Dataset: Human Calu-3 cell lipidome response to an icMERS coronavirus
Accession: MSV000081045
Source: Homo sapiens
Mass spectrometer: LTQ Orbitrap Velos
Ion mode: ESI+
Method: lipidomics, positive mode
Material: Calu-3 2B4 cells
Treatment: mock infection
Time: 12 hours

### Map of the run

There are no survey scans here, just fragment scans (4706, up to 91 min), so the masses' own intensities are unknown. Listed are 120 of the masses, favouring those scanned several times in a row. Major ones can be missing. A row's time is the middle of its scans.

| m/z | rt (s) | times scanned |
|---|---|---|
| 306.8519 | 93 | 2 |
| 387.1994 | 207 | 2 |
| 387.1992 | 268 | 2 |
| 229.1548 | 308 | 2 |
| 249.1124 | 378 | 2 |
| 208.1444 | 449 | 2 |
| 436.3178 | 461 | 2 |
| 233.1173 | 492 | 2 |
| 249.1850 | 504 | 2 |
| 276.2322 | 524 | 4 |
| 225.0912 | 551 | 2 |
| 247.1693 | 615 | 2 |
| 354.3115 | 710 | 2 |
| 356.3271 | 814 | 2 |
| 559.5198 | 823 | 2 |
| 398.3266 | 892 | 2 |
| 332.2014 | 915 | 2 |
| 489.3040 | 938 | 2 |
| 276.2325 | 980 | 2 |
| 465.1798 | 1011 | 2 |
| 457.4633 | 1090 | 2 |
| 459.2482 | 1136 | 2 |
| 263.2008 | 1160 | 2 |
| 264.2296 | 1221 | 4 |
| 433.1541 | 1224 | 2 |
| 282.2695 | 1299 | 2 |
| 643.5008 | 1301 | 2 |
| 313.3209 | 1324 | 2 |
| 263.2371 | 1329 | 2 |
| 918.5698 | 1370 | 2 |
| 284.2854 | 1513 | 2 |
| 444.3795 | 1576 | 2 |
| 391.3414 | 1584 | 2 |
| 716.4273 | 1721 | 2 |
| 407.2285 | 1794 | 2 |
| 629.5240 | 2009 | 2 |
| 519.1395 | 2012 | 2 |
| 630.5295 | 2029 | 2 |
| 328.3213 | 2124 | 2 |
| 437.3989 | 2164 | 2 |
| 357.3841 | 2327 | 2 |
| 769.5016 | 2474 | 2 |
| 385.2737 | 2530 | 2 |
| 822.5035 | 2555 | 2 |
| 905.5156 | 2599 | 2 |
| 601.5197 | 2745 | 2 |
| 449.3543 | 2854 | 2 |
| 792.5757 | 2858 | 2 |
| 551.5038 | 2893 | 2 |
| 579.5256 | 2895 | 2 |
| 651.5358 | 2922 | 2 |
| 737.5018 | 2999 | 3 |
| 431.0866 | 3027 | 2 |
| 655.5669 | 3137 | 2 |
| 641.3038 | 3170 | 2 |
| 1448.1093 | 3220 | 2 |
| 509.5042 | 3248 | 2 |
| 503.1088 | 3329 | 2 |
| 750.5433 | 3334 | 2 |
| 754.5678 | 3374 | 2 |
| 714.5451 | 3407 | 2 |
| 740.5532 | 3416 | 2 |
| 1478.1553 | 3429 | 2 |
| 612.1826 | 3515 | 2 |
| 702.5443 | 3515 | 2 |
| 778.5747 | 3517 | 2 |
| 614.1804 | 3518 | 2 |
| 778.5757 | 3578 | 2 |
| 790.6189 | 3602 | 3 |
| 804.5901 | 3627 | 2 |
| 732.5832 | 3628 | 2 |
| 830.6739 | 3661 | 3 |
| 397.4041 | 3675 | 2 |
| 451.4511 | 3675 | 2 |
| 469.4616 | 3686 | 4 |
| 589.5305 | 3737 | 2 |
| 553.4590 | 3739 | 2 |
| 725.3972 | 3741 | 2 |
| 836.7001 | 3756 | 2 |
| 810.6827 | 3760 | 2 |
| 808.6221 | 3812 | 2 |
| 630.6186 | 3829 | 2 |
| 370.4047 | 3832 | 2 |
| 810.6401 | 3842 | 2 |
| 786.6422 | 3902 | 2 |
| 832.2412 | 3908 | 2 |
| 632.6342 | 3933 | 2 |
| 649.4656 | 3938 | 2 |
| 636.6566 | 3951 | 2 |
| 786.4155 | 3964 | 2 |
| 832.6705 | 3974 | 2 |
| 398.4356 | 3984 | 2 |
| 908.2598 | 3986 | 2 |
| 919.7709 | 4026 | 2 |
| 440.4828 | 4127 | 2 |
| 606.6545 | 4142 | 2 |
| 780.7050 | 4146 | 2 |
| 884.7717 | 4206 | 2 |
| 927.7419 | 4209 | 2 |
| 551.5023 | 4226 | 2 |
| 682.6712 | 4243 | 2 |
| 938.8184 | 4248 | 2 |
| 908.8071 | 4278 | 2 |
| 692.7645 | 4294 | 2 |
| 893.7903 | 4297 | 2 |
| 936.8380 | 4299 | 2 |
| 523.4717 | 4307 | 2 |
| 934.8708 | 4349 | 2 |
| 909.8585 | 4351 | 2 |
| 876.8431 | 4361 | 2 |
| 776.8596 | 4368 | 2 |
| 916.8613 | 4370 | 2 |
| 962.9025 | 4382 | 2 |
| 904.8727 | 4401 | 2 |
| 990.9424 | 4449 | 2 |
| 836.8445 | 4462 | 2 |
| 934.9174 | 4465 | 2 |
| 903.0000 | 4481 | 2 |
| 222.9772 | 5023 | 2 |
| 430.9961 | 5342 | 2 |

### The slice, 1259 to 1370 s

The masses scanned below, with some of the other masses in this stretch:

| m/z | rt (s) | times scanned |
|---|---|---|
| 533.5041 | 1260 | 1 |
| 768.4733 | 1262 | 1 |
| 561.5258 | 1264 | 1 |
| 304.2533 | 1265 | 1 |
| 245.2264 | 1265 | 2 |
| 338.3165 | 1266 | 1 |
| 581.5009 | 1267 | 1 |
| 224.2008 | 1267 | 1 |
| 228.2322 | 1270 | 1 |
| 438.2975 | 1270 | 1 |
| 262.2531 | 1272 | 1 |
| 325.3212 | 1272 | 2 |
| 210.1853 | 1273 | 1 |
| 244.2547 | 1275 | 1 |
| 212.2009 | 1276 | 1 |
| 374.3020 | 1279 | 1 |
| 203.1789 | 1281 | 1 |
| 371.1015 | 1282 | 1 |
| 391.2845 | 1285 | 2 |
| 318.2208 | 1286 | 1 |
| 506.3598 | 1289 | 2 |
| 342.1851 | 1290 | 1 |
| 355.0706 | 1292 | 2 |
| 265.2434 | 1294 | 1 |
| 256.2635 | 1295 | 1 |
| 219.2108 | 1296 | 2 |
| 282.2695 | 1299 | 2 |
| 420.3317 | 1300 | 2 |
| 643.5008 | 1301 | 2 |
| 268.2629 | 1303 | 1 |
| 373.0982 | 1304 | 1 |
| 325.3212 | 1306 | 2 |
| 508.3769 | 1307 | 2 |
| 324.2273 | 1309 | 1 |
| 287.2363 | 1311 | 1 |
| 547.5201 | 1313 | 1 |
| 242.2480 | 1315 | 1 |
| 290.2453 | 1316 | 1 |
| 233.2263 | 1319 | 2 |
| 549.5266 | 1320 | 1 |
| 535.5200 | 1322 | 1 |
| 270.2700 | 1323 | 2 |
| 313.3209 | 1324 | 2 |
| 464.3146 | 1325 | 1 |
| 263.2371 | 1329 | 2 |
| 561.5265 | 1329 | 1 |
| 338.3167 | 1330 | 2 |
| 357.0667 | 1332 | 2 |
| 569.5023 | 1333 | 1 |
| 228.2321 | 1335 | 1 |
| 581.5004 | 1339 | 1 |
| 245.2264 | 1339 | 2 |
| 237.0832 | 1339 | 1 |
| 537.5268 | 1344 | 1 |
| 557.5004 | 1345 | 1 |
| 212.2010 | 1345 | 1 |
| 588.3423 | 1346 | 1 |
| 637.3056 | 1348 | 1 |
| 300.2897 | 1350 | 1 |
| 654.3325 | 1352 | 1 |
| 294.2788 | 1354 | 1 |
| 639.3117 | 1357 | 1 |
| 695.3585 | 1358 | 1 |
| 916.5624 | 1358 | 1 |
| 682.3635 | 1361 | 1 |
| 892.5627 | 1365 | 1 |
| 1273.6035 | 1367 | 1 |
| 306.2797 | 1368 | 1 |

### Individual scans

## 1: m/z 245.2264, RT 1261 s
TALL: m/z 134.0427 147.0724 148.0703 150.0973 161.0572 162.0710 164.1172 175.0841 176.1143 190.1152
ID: Ion formula C18H29+; adduct and structure open. Possibly formed in the source. Much of the strong signal is not assigned to this ion.

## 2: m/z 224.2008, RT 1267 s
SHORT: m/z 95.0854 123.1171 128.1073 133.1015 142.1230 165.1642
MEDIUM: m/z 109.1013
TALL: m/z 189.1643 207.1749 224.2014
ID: Tentatively the lipid FA 14:2 amide (C14H25NO, [M+H]+).
Annotated peaks: 95.0854 C7H11+ (C7H15NO lost) | 109.1013 C8H13+ (C6H13NO lost) | 123.1171 C9H15+ (C5H11NO lost) | 128.1073 C7H14NO+ (C7H12 lost) | 142.1230 C8H16NO+ (C6H10 lost) | 165.1642 C12H21+ (C2H5NO lost) | 189.1643 C14H21+ (H2O + NH3 lost) | 207.1749 C14H23O+ (NH3 lost) | 224.2014 C14H26NO+ precursor

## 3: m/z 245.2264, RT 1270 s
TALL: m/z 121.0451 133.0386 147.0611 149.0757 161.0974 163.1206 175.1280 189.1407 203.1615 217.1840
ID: Tentative composition C18H29+. Another ion of the same compound would help confirm this. Much of the strong signal is not assigned to this ion.

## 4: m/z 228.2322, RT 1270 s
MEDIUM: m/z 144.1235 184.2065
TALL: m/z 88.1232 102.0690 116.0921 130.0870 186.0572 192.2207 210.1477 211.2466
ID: Tentative composition C14H30NO+. A better scan would help confirm this.

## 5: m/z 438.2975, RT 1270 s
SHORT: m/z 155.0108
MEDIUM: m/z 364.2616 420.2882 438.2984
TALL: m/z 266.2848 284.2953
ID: [M+H]+ of LPE O-16:1, C21H44NO6P; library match, given at the level the spectrum supports. (ether lysophosphatidylethanolamine).
Annotated peaks: 155.0108 C3H8O5P+ | 266.2848 C18H36N+ (C3H9O6P lost) | 284.2953 C18H38NO+ (C3H7O5P lost) | 364.2616 C18H39NO4P+ (C3H6O2 lost) | 420.2882 C21H43NO5P+ (H2O lost) | 438.2984 C21H45NO6P+ precursor

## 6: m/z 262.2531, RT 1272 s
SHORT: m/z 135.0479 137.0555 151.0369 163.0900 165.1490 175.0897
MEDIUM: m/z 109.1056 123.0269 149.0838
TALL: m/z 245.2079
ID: Ion formula C18H32N+; adduct and structure open. A better scan would help confirm this. Much of the strong signal is not assigned to this ion.

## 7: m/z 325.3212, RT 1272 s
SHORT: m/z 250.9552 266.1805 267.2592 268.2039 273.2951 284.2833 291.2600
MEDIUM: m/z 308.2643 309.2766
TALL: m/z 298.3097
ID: Ion formula C20H41N2O+; adduct and structure open. A better scan would help confirm this.

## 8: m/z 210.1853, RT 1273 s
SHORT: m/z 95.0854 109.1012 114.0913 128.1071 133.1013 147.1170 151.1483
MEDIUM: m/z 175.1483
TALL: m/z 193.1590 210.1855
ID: Ion formula C13H24NO+; adduct and structure open.
Annotated peaks: 95.0854 C7H11+ (C6H13NO lost) | 109.1012 C8H13+ (C5H11NO lost) | 114.0913 C6H12NO+ (C7H12 lost) | 128.1071 C7H14NO+ (C6H10 lost) | 133.1013 C10H13+ | 147.1170 C11H15+ | 151.1483 C11H19+ (C2H5NO lost) | 175.1483 C13H19+ (H2O + NH3 lost) | 193.1590 C13H21O+ (NH3 lost) | 210.1855 C13H24NO+ precursor

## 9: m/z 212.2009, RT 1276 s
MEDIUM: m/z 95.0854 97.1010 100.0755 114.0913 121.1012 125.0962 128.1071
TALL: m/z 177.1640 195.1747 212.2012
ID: Ion formula C13H26NO+; adduct and structure open.
Annotated peaks: 95.0854 C7H11+ (C6H15NO lost) | 97.1010 C7H13+ (C6H13NO lost) | 100.0755 C5H10NO+ (C8H16 lost) | 114.0913 C6H12NO+ (C7H14 lost) | 125.0962 C8H13O+ (C5H13N lost) | 128.1071 C7H14NO+ (C6H12 lost) | 177.1640 C13H21+ (H2O + NH3 lost) | 195.1747 C13H23O+ (NH3 lost) | 212.2012 C13H26NO+ precursor

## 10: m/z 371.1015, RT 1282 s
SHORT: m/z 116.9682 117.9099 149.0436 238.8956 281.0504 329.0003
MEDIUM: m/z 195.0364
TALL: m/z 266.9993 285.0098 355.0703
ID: Likely siloxane background ion.

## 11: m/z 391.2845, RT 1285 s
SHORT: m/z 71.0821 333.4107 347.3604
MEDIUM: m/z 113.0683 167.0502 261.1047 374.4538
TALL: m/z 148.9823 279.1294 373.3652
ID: Tentative composition C24H39O4+. Much of the strong signal is not assigned to this ion.

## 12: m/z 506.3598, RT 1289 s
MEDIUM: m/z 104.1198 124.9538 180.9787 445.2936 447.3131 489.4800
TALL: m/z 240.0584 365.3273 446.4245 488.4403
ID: Ion formula C26H53NO6P+; adduct and structure open. A better scan would help confirm this.

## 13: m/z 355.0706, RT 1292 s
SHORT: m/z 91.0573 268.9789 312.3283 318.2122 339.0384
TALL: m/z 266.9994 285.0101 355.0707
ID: Likely siloxane background ion.

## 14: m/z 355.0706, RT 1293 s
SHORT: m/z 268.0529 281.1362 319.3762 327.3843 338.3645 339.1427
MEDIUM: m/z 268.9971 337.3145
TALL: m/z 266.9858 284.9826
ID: Likely siloxane background ion. A better scan would help confirm this.

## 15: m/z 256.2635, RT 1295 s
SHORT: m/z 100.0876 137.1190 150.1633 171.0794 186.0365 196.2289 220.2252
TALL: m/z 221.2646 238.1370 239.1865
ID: Tentative composition C16H34NO+. A better scan would help confirm this. Much of the strong signal is not assigned to this ion.

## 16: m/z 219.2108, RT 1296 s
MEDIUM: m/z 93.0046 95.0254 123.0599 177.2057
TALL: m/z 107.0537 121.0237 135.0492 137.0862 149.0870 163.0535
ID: Ion formula C16H27+; adduct and structure open. A better scan would help confirm this. Much of the strong signal is not assigned to this ion.

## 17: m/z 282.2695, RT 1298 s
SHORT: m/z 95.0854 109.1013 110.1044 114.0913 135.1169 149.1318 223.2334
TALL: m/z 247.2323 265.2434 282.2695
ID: Losses from the precursor: NH3 to 265.2434, H2O + NH3 to 247.2323. No confident formula. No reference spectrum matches.

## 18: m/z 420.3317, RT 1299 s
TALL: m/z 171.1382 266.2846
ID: Tentative composition C22H46NO6+.
Annotated peaks: 171.1382 C10H19O2+ | 266.2846 C18H36N+ (C4H10O6 lost)

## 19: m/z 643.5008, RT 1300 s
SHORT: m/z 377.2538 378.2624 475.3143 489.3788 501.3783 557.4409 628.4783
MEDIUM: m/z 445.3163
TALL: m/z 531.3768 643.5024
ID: Candidate ion formulas, none certain: C34H67N4O7+ 0.09. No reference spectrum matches.

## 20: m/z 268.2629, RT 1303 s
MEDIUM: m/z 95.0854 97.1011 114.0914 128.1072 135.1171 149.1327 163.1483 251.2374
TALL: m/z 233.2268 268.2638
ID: Tentatively the lipid FA 17:1 amide (C17H33NO, [M+H]+).
Annotated peaks: 95.0854 C7H11+ (C10H23NO lost) | 97.1011 C7H13+ (C10H21NO lost) | 114.0914 C6H12NO+ (C11H22 lost) | 128.1072 C7H14NO+ (C10H20 lost) | 135.1171 C10H15+ | 233.2268 C17H29+ (H2O + NH3 lost) | 251.2374 C17H31O+ (NH3 lost) | 268.2638 C17H34NO+ precursor

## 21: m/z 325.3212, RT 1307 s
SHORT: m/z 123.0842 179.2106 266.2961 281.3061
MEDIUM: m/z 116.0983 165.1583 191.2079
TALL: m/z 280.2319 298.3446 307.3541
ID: Ion formula C20H41N2O+; adduct and structure open. A better scan would help confirm this. Much of the strong signal is not assigned to this ion.

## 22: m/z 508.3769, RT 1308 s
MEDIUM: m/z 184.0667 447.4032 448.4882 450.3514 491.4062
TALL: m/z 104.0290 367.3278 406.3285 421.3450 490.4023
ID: Tentative composition C26H55NO6P+.

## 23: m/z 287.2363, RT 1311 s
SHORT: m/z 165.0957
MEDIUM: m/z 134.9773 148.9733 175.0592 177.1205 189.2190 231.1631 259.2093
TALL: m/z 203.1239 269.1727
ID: Tentative composition C20H31O+. A better scan would help confirm this. Much of the strong signal is not assigned to this ion.

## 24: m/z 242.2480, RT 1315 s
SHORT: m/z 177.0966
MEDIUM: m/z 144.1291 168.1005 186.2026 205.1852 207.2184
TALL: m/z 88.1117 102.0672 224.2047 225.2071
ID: Tentative composition C15H32NO+.

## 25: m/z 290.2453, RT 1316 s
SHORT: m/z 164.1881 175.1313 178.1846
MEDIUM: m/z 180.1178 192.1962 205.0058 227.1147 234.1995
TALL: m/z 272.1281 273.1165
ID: Ion formula C17H33NNaO+; adduct and structure open. Another ion of the same compound would help confirm this.

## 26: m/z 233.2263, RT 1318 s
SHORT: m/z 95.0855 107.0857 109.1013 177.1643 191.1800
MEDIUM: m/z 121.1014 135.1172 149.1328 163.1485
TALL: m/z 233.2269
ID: Ion formula C17H29+; adduct and structure open.
Annotated peaks: 95.0855 C7H11+ (C10H18 lost) | 107.0857 C8H11+ (C9H18 lost) | 109.1013 C8H13+ (C9H16 lost) | 121.1014 C9H13+ (C8H16 lost) | 135.1172 C10H15+ (C7H14 lost) | 149.1328 C11H17+ (C6H12 lost) | 163.1485 C12H19+ (C5H10 lost) | 177.1643 C13H21+ (C4H8 lost) | 191.1800 C14H23+ (C3H6 lost) | 233.2269 C17H29+ precursor

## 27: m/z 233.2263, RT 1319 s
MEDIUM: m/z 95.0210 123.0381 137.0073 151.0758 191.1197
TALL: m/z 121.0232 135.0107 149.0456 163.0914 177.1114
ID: Ion formula C17H29+; adduct and structure open. A better scan would help confirm this. Much of the strong signal is not assigned to this ion.

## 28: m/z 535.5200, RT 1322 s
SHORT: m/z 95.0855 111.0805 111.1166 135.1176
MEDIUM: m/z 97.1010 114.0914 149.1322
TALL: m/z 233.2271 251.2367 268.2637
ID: Tentative composition C34H67N2O2+.
Annotated peaks: 95.0855 C7H11+ | 97.1010 C7H13+ | 111.0805 C7H11O+ | 111.1166 C8H15+ | 114.0914 C6H12NO+ | 135.1176 C10H15+ | 149.1322 C11H17+ | 233.2271 C17H29+ | 251.2367 C17H31O+ | 268.2637 C17H34NO+

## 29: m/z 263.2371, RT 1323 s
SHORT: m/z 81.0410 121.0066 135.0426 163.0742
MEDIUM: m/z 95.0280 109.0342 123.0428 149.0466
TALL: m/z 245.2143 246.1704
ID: Ion formula C18H31O+; adduct and structure open. A better scan would help confirm this. Much of the strong signal is not assigned to this ion.

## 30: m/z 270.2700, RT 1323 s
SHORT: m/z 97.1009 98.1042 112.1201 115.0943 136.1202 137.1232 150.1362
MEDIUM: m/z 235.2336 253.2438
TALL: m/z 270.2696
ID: Losses from the precursor: NH3 to 253.2438, H2O + NH3 to 235.2336. No confident formula. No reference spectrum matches.

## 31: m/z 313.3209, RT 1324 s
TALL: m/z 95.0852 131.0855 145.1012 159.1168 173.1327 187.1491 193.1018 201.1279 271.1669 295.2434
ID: Fragments with one fitting formula: 95.0852 C7H11+. No confident formula. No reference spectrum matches.

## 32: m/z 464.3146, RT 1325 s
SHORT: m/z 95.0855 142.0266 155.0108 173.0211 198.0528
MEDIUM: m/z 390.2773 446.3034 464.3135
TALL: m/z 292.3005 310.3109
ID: [M+H]+ of LPE O-18:2, C23H46NO6P.
Annotated peaks: 155.0108 C3H8O5P+ | 292.3005 C20H38N+ (C3H9O6P lost) | 310.3109 C20H40NO+ (C3H7O5P lost) | 390.2773 C20H41NO4P+ (C3H6O2 lost) | 446.3034 C23H45NO5P+ (H2O lost) | 464.3135 C23H47NO6P+ precursor

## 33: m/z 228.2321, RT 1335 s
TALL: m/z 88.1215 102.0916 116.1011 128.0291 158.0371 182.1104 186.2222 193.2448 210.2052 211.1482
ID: Tentative composition C14H30NO+. A better scan would help confirm this.

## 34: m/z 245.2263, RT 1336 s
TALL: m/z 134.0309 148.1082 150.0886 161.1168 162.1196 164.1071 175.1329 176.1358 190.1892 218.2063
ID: Ion formula C18H29+; adduct and structure open. Another ion of the same compound would help confirm this. Much of the strong signal is not assigned to this ion.

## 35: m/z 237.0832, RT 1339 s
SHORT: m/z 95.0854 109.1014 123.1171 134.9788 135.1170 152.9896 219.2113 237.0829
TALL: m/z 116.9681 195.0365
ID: Likely inorganic or metal-containing ion.

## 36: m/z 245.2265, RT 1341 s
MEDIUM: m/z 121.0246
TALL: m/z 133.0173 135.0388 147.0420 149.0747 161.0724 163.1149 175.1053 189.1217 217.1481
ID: Tentative composition C18H29+. Another ion of the same compound would help confirm this. Much of the strong signal is not assigned to this ion.

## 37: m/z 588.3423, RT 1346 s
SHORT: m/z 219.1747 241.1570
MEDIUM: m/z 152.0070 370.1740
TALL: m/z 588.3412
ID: Likely CC(C)(C)c1cc(Cn2c(=O)[nH]c(=O)n(Cc3cc(C(C)(C)C)c(O)c(C(C)(C)C)c3)c2=O)cc(C(C)(C)C)c1O (C33H47N3O5, [M+Na]+). Likely class: Benzene and substituted derivatives.
Annotated peaks: 152.0070 C3H3N3NaO3+ | 219.1747 C15H23O+ (*Cc1cc(C(C)(C)C)c(O)c(C(C)(C)C)c1) | 241.1570 C15H22NaO+ | 370.1740 C18H25N3NaO4+ | 588.3412 C33H47N3NaO5+ precursor
Ranked candidates for C33H47N3O5 [M+Na]+: CC(C)(C)c1cc(Cn2c(=O)[nH]c(=O)n(Cc3cc(C(C)(C)C)c(O)c(C(C)(C)C)c3)c2=O)cc(C(C)(C)C)c1O: 0.75 | other: 0.25

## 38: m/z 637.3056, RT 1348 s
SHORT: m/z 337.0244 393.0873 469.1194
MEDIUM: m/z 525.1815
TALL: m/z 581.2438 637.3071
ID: Losses from the precursor: C4H8 to 581.2438. Candidate ion formulas, none certain: C29H49O15+ 0.50. The first would be C29H48O15 as [M+H]+. Under C29H49O15+: peaks explained: 581.2438 C25H41O15+, 525.1815 C21H33O15+, 393.0873 C11H21O15+. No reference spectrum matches.

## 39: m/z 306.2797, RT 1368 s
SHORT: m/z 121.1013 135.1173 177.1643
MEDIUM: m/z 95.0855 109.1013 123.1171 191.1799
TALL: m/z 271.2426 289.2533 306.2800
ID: Ion formula C20H36NO+; adduct and structure open.
Annotated peaks: 95.0855 C7H11+ | 109.1013 C8H13+ (C12H23NO lost) | 121.1013 C9H13+ (C11H23NO lost) | 123.1171 C9H15+ (C11H21NO lost) | 135.1173 C10H15+ (C10H21NO lost) | 177.1643 C13H21+ (C7H15NO lost) | 191.1799 C14H23+ (C6H13NO lost) | 271.2426 C20H31+ (H2O + NH3 lost) | 289.2533 C20H33O+ (NH3 lost) | 306.2800 C20H36NO+ precursor

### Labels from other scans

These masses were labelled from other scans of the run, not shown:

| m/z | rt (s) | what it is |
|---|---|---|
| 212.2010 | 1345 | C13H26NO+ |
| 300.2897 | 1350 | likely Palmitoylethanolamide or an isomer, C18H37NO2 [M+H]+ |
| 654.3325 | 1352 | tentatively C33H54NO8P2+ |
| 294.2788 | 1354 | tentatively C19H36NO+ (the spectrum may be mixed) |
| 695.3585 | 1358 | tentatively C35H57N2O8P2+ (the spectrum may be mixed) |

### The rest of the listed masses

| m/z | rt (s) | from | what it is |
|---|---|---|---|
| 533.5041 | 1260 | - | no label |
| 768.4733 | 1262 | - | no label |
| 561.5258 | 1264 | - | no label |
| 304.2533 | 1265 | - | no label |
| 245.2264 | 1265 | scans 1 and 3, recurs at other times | probably C18H29+ (the spectrum may be mixed) (perhaps background, or a peak's tail) |
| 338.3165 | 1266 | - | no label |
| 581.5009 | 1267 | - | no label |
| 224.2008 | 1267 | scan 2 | tentatively FA 14:2 amide, C14H25NO [M+H]+ |
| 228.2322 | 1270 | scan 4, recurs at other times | tentatively C14H30NO+ (perhaps background, or a peak's tail) |
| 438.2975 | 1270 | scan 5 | putatively LPE O-16:1, C21H44NO6P [M+H]+ |
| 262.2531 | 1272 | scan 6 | probably C18H32N+ (the spectrum may be mixed) |
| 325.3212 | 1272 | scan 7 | probably C20H41N2O+ |
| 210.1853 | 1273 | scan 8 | C13H24NO+ |
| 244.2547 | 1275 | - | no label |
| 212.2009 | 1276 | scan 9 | C13H26NO+ |
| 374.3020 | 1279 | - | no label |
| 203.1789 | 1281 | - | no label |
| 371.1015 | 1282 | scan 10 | probably a siloxane background ion |
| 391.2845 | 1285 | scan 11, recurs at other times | tentatively C24H39O4+ (the spectrum may be mixed) (perhaps background, or a peak's tail) |
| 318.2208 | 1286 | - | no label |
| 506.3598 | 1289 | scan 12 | probably C26H53NO6P+ |
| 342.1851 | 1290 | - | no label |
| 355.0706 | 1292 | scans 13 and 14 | probably a siloxane background ion |
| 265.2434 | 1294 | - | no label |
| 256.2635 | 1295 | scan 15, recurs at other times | tentatively C16H34NO+ (the spectrum may be mixed) (perhaps background, or a peak's tail) |
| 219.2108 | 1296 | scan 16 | probably C16H27+ (the spectrum may be mixed) |
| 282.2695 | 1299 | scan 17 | no label |
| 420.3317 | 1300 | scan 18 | tentatively C22H46NO6+ |
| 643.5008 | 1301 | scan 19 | no label |
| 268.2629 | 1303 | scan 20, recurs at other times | tentatively FA 17:1 amide, C17H33NO [M+H]+, usually a lab contaminant (perhaps background, or a peak's tail) |
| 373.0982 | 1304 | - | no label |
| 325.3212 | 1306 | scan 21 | probably C20H41N2O+ (the spectrum may be mixed) |
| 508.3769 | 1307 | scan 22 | tentatively C26H55NO6P+ |
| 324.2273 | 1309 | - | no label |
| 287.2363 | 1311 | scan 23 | tentatively C20H31O+ (the spectrum may be mixed) |
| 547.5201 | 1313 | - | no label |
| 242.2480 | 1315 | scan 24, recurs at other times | tentatively C15H32NO+ (perhaps background, or a peak's tail) |
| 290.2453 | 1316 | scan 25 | probably C17H33NNaO+ |
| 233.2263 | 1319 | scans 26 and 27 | C17H29+ |
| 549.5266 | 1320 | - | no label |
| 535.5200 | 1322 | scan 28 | tentatively C34H67N2O2+ |
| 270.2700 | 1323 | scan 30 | no label |
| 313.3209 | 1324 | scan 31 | no label |
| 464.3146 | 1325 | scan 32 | LPE O-18:2, C23H46NO6P [M+H]+ |
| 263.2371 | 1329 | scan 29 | probably C18H31O+ (the spectrum may be mixed) |
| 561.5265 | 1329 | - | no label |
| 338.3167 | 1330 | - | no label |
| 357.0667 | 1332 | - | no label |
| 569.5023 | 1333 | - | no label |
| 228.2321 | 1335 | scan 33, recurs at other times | tentatively C14H30NO+ (perhaps background, or a peak's tail) |
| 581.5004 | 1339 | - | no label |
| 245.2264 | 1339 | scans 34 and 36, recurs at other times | probably C18H29+ (the spectrum may be mixed) (perhaps background, or a peak's tail) |
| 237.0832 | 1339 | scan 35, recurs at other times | probably an inorganic or metal-containing ion (perhaps background, or a peak's tail) |
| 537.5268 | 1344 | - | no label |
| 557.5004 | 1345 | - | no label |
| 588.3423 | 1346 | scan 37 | likely CC(C)(C)c1cc(Cn2c(=O)[nH]c(=O)n(Cc3cc(C(C)(C)C)c(O)c(C(C)(C)C)c3)c2=O)cc(C(C)(C)C)c1O, C33H47N3O5 [M+Na]+, usually a lab contaminant |
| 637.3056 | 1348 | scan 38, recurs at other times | no label (perhaps background, or a peak's tail) |
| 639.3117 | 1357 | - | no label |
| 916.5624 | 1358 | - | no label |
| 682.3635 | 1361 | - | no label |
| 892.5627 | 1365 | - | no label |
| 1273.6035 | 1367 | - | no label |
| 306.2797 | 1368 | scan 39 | C20H36NO+ |